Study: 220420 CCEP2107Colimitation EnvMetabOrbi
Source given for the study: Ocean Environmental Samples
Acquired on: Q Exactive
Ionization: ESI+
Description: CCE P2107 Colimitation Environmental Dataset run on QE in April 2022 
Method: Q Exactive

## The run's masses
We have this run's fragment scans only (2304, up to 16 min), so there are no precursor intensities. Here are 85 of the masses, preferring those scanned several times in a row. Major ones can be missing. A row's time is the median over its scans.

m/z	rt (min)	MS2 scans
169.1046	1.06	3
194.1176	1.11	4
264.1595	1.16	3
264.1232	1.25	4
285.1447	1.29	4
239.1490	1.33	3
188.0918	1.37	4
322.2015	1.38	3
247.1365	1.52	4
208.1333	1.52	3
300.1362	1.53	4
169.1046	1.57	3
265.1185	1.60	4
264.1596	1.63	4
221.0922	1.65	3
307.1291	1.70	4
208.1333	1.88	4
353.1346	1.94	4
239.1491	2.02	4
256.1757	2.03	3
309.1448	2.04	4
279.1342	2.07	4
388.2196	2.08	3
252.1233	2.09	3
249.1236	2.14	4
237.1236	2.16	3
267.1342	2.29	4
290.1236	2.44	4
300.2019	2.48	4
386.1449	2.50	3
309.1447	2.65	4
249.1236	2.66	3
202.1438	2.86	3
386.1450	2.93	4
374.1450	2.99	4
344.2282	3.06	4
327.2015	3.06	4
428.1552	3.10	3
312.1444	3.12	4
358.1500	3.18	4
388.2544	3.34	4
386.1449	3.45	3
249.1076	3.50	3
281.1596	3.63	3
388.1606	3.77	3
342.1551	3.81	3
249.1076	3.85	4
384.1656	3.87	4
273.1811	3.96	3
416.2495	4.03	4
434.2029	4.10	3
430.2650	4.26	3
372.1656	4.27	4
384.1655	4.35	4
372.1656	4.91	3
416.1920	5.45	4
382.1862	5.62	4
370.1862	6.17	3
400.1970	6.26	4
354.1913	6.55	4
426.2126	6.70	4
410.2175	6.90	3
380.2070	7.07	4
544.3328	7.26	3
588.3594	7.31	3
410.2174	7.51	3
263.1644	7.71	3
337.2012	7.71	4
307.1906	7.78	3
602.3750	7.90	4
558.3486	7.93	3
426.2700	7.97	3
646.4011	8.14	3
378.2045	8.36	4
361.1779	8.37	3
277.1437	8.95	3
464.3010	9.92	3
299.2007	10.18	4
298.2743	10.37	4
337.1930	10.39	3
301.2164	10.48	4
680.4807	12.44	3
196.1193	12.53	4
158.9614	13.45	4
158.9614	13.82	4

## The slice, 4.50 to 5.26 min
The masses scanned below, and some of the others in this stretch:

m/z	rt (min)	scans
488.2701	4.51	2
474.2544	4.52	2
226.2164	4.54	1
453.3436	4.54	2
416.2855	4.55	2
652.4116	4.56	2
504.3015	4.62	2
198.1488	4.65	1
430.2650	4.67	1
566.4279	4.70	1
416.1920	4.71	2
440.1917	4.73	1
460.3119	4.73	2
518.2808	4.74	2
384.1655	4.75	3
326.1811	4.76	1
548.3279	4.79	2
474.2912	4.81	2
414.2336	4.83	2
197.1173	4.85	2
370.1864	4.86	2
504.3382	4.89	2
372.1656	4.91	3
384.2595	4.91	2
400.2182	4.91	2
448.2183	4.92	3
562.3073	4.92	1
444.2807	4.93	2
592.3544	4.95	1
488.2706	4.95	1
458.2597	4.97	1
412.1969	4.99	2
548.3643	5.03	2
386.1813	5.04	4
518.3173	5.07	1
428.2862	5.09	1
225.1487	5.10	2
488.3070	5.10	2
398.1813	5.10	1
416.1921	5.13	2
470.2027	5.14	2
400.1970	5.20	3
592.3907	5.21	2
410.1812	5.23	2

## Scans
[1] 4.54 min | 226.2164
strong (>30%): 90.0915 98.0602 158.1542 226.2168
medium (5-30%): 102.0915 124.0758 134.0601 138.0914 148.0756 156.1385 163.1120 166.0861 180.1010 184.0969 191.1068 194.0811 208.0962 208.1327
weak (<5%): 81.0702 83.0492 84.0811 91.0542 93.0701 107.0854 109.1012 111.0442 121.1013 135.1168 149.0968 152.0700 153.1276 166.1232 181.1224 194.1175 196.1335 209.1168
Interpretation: The ion is C14H28NO+.
Peaks:
  81.0702: C6H9+
  83.0492: C5H7O+
  84.0811: C5H10N+
  90.0915: C4H12NO+
  91.0542: C7H7+
  93.0701: C7H9+
  98.0602: C5H8NO+
  102.0915: C5H12NO+
  107.0854: C8H11+
  109.1012: C8H13+
  121.1013: C9H13+
  153.1276: C10H17O+
  156.1385: C9H18NO+
  158.1542: C9H20NO+
  226.2168: precursor

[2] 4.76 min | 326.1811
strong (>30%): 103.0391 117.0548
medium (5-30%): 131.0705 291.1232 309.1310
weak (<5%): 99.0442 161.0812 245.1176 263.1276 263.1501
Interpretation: Likely formula C13H24O8 ([M+NH4]+, ion C13H28NO8+).
Chance of each structure for C13H24O8 [M+NH4]+:
  CCOC(=O)COCCOCCOCCOCC(=O)OC (in silico), p=0.07
  COC(=O)CCOCCOCCOCCOCCC(=O)O, p=0.06
  COC(=O)COCCOCCOCCOCCOCC=O, p=0.05
  none of these, p=0.82
Peaks:
  103.0391: C4H7O3+
  117.0548: C5H9O3+
  131.0705: C6H11O3+
  161.0812: C7H13O4+

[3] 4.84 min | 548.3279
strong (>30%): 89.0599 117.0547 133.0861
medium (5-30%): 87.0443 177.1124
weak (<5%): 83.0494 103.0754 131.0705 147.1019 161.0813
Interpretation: Likely formula C23H46O13 ([M+NH4]+, ion C23H50NO13+). Likely class: Carboxylic acids and derivatives.
Chance of each structure for C23H46O13 [M+NH4]+:
  O=C(O)CCOCCOCCOCCOCCOCCOCCOCCOCCOCCOCCO, p=0.20
  COC(=O)COCCOCCOCCOCCOCCOCCOCCOCCOCCOCCO, p=0.12
  O=COCCOCCOCCOCCOCCOCCOCCOCCOCCOCCOCCO (in silico), p=0.11
  none of these, p=0.57
Peaks:
  87.0443: C4H7O2+
  89.0599: C4H9O2+
  103.0754: C5H11O2+
  117.0547: C5H9O3+
  131.0705: C6H11O3+
  133.0861: C6H13O3+
  147.1019: C7H15O3+
  177.1124: C8H17O4+

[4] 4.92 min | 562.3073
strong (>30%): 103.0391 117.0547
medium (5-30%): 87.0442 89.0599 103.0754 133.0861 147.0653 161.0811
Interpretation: Tentatively COC(=O)COCCOCCOCCOCCOCCOCCOCCOCCOCCOCC(=O)O (C23H44O14, [M+NH4]+). Likely class: Carboxylic acids and derivatives.
Chance of each structure for C23H44O14 [M+NH4]+:
  COC(=O)COCCOCCOCCOCCOCCOCCOCCOCCOCCOCC(=O)O, p=0.63
  none of these, p=0.37
Peaks:
  87.0442: C4H7O2+
  89.0599: C4H9O2+
  103.0391: C4H7O3+
  103.0754: C5H11O2+
  117.0547: C5H9O3+
  133.0861: C6H13O3+
  147.0653: C6H11O4+
  161.0811: C7H13O4+

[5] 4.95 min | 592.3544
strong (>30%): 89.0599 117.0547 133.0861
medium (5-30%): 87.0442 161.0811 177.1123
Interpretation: [M+NH4]+ of C25H50O14, probably COC(=O)COCCOCCOCCOCCOCCOCCOCCOCCOCCOCCOCCO.
Chance of each structure for C25H50O14 [M+NH4]+:
  COC(=O)COCCOCCOCCOCCOCCOCCOCCOCCOCCOCCOCCO, p=0.74
  none of these, p=0.26
Peaks:
  87.0442: C4H7O2+
  89.0599: C4H9O2+ (piece *CCOCCO)
  117.0547: C5H9O3+
  133.0861: C6H13O3+ (piece *CCOCCOCCO)
  161.0811: C7H13O4+
  177.1123: C8H17O4+ (piece *CCOCCOCCOCCO)

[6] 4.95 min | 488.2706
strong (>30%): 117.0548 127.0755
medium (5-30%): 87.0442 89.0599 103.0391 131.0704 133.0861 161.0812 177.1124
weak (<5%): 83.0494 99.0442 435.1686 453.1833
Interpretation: Tentatively O=C(O)CCOCCOCCOCCOCCOCCOCCOCCOCCC(=O)O or a related isomer (C20H38O12, [M+NH4]+).
Peaks:
  87.0442: C4H7O2+
  89.0599: C4H9O2+
  99.0442: C5H7O2+
  103.0391: C4H7O3+
  117.0548: C5H9O3+
  127.0755: C7H11O2+
  131.0704: C6H11O3+
  133.0861: C6H13O3+
  161.0812: C7H13O4+
  177.1124: C8H17O4+

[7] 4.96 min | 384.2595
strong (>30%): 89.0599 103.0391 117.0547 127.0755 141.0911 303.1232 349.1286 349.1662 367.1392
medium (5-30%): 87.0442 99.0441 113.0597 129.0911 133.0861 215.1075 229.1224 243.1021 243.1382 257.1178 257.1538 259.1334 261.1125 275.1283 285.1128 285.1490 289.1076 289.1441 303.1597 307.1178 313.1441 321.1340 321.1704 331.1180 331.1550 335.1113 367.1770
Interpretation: Likely formula C17H34O8 ([M+NH4]+, ion C17H38NO8+). Much of the strong signal is not assigned to this ion.

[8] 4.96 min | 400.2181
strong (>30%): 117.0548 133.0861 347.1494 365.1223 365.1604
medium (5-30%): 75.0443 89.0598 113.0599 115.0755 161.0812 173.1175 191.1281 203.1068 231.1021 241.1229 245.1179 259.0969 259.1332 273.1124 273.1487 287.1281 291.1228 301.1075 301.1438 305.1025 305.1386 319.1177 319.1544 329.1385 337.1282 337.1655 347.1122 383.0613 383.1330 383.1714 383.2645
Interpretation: The ion is C16H34NO10+. This scan alone may not settle the call. Much of the strong signal is not assigned to this ion.

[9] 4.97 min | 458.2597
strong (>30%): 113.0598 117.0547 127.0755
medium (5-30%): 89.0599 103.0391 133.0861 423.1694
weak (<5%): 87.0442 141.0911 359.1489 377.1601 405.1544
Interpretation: Likely formula C19H36O11 ([M+NH4]+, ion C19H40NO11+).
Peaks:
  87.0442: C4H7O2+
  89.0599: C4H9O2+
  103.0391: C4H7O3+
  113.0598: C6H9O2+
  117.0547: C5H9O3+
  127.0755: C7H11O2+
  133.0861: C6H13O3+

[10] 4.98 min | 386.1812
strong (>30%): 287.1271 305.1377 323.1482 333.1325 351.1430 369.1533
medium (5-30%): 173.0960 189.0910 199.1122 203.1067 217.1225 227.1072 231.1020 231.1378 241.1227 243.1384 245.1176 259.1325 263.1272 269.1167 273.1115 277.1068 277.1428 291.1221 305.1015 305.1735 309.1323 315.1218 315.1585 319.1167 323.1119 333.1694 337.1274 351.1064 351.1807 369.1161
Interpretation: Likely formula C18H24O8 ([M+NH4]+, ion C18H28NO8+).
Peaks:
  173.0960: C12H13O+
  189.0910: C12H13O2+
  199.1122: C14H15O+
  203.1067: C13H15O2+
  217.1225: C14H17O2+
  227.1072: C15H15O2+
  231.1378: C15H19O2+
  241.1227: C16H17O2+
  243.1384: C16H19O2+
  245.1176: C15H17O3+
  259.1325: C16H19O3+
  263.1272: C15H19O4+
  269.1167: C17H17O3+
  273.1115: C16H17O4+
  277.1068: C15H17O5+
  277.1428: C16H21O4+
  287.1271: C17H19O4+
  291.1221: C16H19O5+
  305.1015: C16H17O6+
  305.1377: C17H21O5+
  323.1119: C16H19O7+

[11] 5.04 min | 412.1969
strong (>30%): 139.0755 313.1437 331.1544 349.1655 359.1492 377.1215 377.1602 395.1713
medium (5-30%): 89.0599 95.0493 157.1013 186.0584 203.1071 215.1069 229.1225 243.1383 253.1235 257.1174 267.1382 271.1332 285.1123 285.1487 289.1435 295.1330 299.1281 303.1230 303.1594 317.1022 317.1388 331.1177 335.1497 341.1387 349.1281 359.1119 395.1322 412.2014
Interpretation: Likely formula C20H26O8 ([M+NH4]+, ion C20H30NO8+).
Peaks:
  89.0599: C4H9O2+
  95.0493: C6H7O+
  139.0755: C8H11O2+
  157.1013: C12H13+
  203.1071: C13H15O2+
  215.1069: C14H15O2+
  229.1225: C15H17O2+
  243.1383: C16H19O2+
  253.1235: C17H17O2+
  267.1382: C18H19O2+
  271.1332: C17H19O3+
  285.1123: C17H17O4+
  285.1487: C18H21O3+
  289.1435: C17H21O4+
  295.1330: C19H19O3+
  299.1281: C18H19O4+
  303.1230: C17H19O5+
  303.1594: C18H23O4+
  313.1437: C19H21O4+
  317.1022: C17H17O6+
  317.1388: C18H21O5+
  331.1177: C18H19O6+
  331.1544: C19H23O5+
  335.1497: C18H23O6+
  341.1387: C20H21O5+
  349.1281: C18H21O7+
  349.1655: C19H25O6+
  359.1492: C20H23O6+
  377.1602: C20H25O7+
  395.1713: C20H27O8+
  412.2014: precursor

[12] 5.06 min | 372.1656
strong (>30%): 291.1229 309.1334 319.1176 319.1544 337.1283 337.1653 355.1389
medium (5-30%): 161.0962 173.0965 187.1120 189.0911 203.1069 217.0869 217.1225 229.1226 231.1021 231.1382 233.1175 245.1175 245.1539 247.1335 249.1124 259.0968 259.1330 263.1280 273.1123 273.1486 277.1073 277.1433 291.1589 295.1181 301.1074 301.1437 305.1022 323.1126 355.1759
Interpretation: Likely formula C17H22O8 ([M+NH4]+, ion C17H26NO8+).
Peaks:
  161.0962: C11H13O+
  173.0965: C12H13O+
  187.1120: C13H15O+
  189.0911: C12H13O2+
  203.1069: C13H15O2+
  217.1225: C14H17O2+
  229.1226: C15H17O2+
  231.1021: C14H15O3+
  231.1382: C15H19O2+
  233.1175: C14H17O3+
  245.1175: C15H17O3+
  245.1539: C16H21O2+
  247.1335: C15H19O3+
  249.1124: C14H17O4+
  259.0968: C15H15O4+
  259.1330: C16H19O3+
  263.1280: C15H19O4+
  273.1123: C16H17O4+
  277.1073: C15H17O5+
  277.1433: C16H21O4+
  291.1229: C16H19O5+
  295.1181: C15H19O6+
  301.1074: C17H17O5+
  305.1022: C16H17O6+
  309.1334: C16H21O6+
  319.1176: C17H19O6+
  323.1126: C16H19O7+
  337.1283: C17H21O7+
  355.1389: C17H23O8+

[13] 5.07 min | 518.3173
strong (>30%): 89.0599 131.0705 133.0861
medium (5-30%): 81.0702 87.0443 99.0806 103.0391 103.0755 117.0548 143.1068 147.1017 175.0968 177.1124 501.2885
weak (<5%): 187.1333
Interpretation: Likely formula C22H44O12 ([M+NH4]+, ion C22H48NO12+).
Chance of each structure for C22H44O12 [M+NH4]+:
  CCOC(=O)COCCOCCOCCOCCOCCOCCOCCOCCOCCO (in silico), p=0.16
  COC(=O)CCOCCOCCOCCOCCOCCOCCOCCOCCOCCO, p=0.04
  none of these, p=0.80
Peaks:
  81.0702: C6H9+
  87.0443: C4H7O2+
  89.0599: C4H9O2+
  99.0806: C6H11O+
  103.0391: C4H7O3+
  103.0755: C5H11O2+
  117.0548: C5H9O3+
  131.0705: C6H11O3+
  133.0861: C6H13O3+
  143.1068: C8H15O2+
  147.1017: C7H15O3+
  175.0968: C8H15O4+
  177.1124: C8H17O4+
  187.1333: C10H19O3+

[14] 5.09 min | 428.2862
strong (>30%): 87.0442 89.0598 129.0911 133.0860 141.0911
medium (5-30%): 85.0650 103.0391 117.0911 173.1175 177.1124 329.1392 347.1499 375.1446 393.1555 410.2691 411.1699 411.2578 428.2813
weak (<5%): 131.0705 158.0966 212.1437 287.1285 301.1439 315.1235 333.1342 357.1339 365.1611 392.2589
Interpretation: Tentatively C=CCOCCOCCOCCOCCOCCOCCOCCOCCO (C19H38O9, [M+NH4]+). Likely class: Organooxygen compounds.
Chance of each structure for C19H38O9 [M+NH4]+:
  C=CCOCCOCCOCCOCCOCCOCCOCCOCCO, p=0.58
  C=C(C)OCCOCCOCCOCCOCCOCCOCCOCCO, p=0.05
  none of these, p=0.37
Peaks:
  85.0650: C5H9O+
  87.0442: C4H7O2+
  89.0598: C4H9O2+
  103.0391: C4H7O3+
  117.0911: C6H13O2+
  129.0911: C7H13O2+
  131.0705: C6H11O3+
  133.0860: C6H13O3+
  141.0911: C8H13O2+
  158.0966: C11H12N+
  173.1175: C9H17O3+
  177.1124: C8H17O4+
  212.1437: C15H18N+
  428.2813: precursor

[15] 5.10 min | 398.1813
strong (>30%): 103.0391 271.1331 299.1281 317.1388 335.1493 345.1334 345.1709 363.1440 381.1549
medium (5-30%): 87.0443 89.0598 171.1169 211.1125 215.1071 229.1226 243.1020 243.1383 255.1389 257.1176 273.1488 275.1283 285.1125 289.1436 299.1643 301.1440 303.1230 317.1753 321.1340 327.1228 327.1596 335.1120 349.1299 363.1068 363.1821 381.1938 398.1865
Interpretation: Likely formula C19H24O8 ([M+NH4]+, ion C19H28NO8+).
Peaks:
  87.0443: C4H7O2+
  89.0598: C4H9O2+
  103.0391: C4H7O3+
  171.1169: C13H15+
  211.1125: C15H15O+
  215.1071: C14H15O2+
  229.1226: C15H17O2+
  243.1383: C16H19O2+
  255.1389: C17H19O2+
  257.1176: C16H17O3+
  271.1331: C17H19O3+
  273.1488: C17H21O3+
  275.1283: C16H19O4+
  285.1125: C17H17O4+
  289.1436: C17H21O4+
  299.1281: C18H19O4+
  301.1440: C18H21O4+
  303.1230: C17H19O5+
  317.1388: C18H21O5+
  321.1340: C17H21O6+
  327.1228: C19H19O5+
  335.1120: C17H19O7+
  335.1493: C18H23O6+
  345.1334: C19H21O6+
  363.1440: C19H23O7+
  381.1549: C19H25O8+

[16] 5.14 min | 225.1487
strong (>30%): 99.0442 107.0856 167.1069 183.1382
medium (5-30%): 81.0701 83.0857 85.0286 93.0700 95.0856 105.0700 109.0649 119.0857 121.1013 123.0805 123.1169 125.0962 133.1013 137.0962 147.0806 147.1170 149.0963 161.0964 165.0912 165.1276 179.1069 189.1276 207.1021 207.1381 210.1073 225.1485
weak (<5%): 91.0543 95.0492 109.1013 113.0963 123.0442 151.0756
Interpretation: The ion is C13H21O3+.
Peaks:
  81.0701: C6H9+
  83.0857: C6H11+
  85.0286: C4H5O2+
  93.0700: C7H9+
  95.0492: C6H7O+
  95.0856: C7H11+
  99.0442: C5H7O2+
  105.0700: C8H9+
  107.0856: C8H11+
  109.0649: C7H9O+
  113.0963: C7H13O+
  119.0857: C9H11+
  121.1013: C9H13+
  123.0442: C7H7O2+
  123.0805: C8H11O+
  123.1169: C9H15+
  125.0962: C8H13O+
  133.1013: C10H13+
  137.0962: C9H13O+
  147.0806: C10H11O+
  147.1170: C11H15+
  149.0963: C10H13O+
  151.0756: C9H11O2+
  161.0964: C11H13O+
  165.0912: C10H13O2+
  165.1276: C11H17O+
  167.1069: C10H15O2+
  179.1069: C11H15O2+
  183.1382: C11H19O2+
  189.1276: C13H17O+
  207.1381: C13H19O2+
  225.1485: precursor

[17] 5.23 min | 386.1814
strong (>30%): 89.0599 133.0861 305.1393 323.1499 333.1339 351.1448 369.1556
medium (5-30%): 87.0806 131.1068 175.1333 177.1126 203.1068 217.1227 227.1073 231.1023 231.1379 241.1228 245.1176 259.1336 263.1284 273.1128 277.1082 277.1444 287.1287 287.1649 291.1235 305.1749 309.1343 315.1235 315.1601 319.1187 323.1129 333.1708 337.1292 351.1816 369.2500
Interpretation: Likely formula C18H24O8 ([M+NH4]+, ion C18H28NO8+).
Peaks:
  87.0806: C5H11O+
  89.0599: C4H9O2+
  131.1068: C7H15O2+
  133.0861: C6H13O3+
  175.1333: C9H19O3+
  177.1126: C8H17O4+
  203.1068: C13H15O2+
  217.1227: C14H17O2+
  227.1073: C15H15O2+
  231.1379: C15H19O2+
  241.1228: C16H17O2+
  245.1176: C15H17O3+
  259.1336: C16H19O3+
  263.1284: C15H19O4+
  273.1128: C16H17O4+
  277.1082: C15H17O5+
  277.1444: C16H21O4+
  287.1287: C17H19O4+
  291.1235: C16H19O5+
  305.1393: C17H21O5+
  309.1343: C16H21O6+
  315.1235: C18H19O5+
  319.1187: C17H19O6+
  323.1129: C16H19O7+
  323.1499: C17H23O6+
  333.1339: C18H21O6+
  337.1292: C17H21O7+
  351.1448: C18H23O7+
  369.1556: C18H25O8+

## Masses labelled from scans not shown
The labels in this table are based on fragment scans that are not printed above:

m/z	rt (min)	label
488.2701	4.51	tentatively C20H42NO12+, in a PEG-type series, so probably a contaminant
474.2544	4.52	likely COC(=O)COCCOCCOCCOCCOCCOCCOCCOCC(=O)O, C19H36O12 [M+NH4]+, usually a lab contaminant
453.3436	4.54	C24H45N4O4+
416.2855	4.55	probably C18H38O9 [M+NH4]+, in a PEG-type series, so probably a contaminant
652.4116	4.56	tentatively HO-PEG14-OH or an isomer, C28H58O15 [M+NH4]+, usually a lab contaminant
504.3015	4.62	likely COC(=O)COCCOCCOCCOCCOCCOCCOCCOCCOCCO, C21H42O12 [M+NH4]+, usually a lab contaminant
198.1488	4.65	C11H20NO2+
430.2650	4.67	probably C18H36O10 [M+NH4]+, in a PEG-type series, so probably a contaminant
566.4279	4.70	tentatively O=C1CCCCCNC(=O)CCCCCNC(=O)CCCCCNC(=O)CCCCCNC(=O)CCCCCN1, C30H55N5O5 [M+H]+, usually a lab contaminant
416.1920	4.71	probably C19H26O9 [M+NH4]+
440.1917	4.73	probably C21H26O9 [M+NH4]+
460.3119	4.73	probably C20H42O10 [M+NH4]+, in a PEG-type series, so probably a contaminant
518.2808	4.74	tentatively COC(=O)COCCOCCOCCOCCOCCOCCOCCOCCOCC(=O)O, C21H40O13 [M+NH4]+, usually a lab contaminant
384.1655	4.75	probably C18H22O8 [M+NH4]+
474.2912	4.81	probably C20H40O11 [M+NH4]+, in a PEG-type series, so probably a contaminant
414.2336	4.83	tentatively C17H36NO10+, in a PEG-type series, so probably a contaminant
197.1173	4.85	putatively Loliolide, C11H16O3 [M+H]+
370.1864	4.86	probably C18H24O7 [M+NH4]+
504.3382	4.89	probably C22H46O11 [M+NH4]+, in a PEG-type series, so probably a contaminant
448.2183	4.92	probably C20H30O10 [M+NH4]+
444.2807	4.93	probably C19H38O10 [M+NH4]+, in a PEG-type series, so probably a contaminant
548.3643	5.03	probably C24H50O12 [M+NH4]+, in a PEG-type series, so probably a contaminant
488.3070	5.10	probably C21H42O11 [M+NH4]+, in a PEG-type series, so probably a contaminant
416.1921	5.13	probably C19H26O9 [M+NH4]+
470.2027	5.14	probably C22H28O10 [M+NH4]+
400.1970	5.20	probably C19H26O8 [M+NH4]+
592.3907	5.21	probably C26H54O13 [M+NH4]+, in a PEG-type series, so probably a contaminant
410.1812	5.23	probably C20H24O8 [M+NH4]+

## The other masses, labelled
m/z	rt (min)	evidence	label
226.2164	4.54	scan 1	C14H28NO+
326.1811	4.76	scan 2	probably C13H24O8 [M+NH4]+, in a PEG-type series, so probably a contaminant
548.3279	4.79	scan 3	probably C23H46O13 [M+NH4]+, in a PEG-type series, so probably a contaminant
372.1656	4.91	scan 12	probably C17H22O8 [M+NH4]+
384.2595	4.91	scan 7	probably C17H34O8 [M+NH4]+ (the spectrum may be mixed), in a PEG-type series, so probably a contaminant
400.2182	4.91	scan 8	probably C16H34NO10+ (the spectrum may be mixed), in a PEG-type series, so probably a contaminant
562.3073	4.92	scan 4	tentatively COC(=O)COCCOCCOCCOCCOCCOCCOCCOCCOCCOCC(=O)O, C23H44O14 [M+NH4]+, usually a lab contaminant
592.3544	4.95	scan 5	likely COC(=O)COCCOCCOCCOCCOCCOCCOCCOCCOCCOCCOCCO, C25H50O14 [M+NH4]+, usually a lab contaminant
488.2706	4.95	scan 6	tentatively O=C(O)CCOCCOCCOCCOCCOCCOCCOCCOCCC(=O)O or an isomer, C20H38O12 [M+NH4]+, usually a lab contaminant
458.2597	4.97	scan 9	probably C19H36O11 [M+NH4]+, in a PEG-type series, so probably a contaminant
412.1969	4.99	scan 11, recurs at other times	probably C20H26O8 [M+NH4]+ (perhaps background, or a peak's tail)
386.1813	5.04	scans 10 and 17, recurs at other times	probably C18H24O8 [M+NH4]+ (perhaps background, or a peak's tail)
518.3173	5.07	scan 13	probably C22H44O12 [M+NH4]+, in a PEG-type series, so probably a contaminant
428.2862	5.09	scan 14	tentatively C=CCOCCOCCOCCOCCOCCOCCOCCOCCO, C19H38O9 [M+NH4]+, usually a lab contaminant
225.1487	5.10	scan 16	C13H21O3+
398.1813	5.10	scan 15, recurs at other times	probably C19H24O8 [M+NH4]+ (perhaps background, or a peak's tail)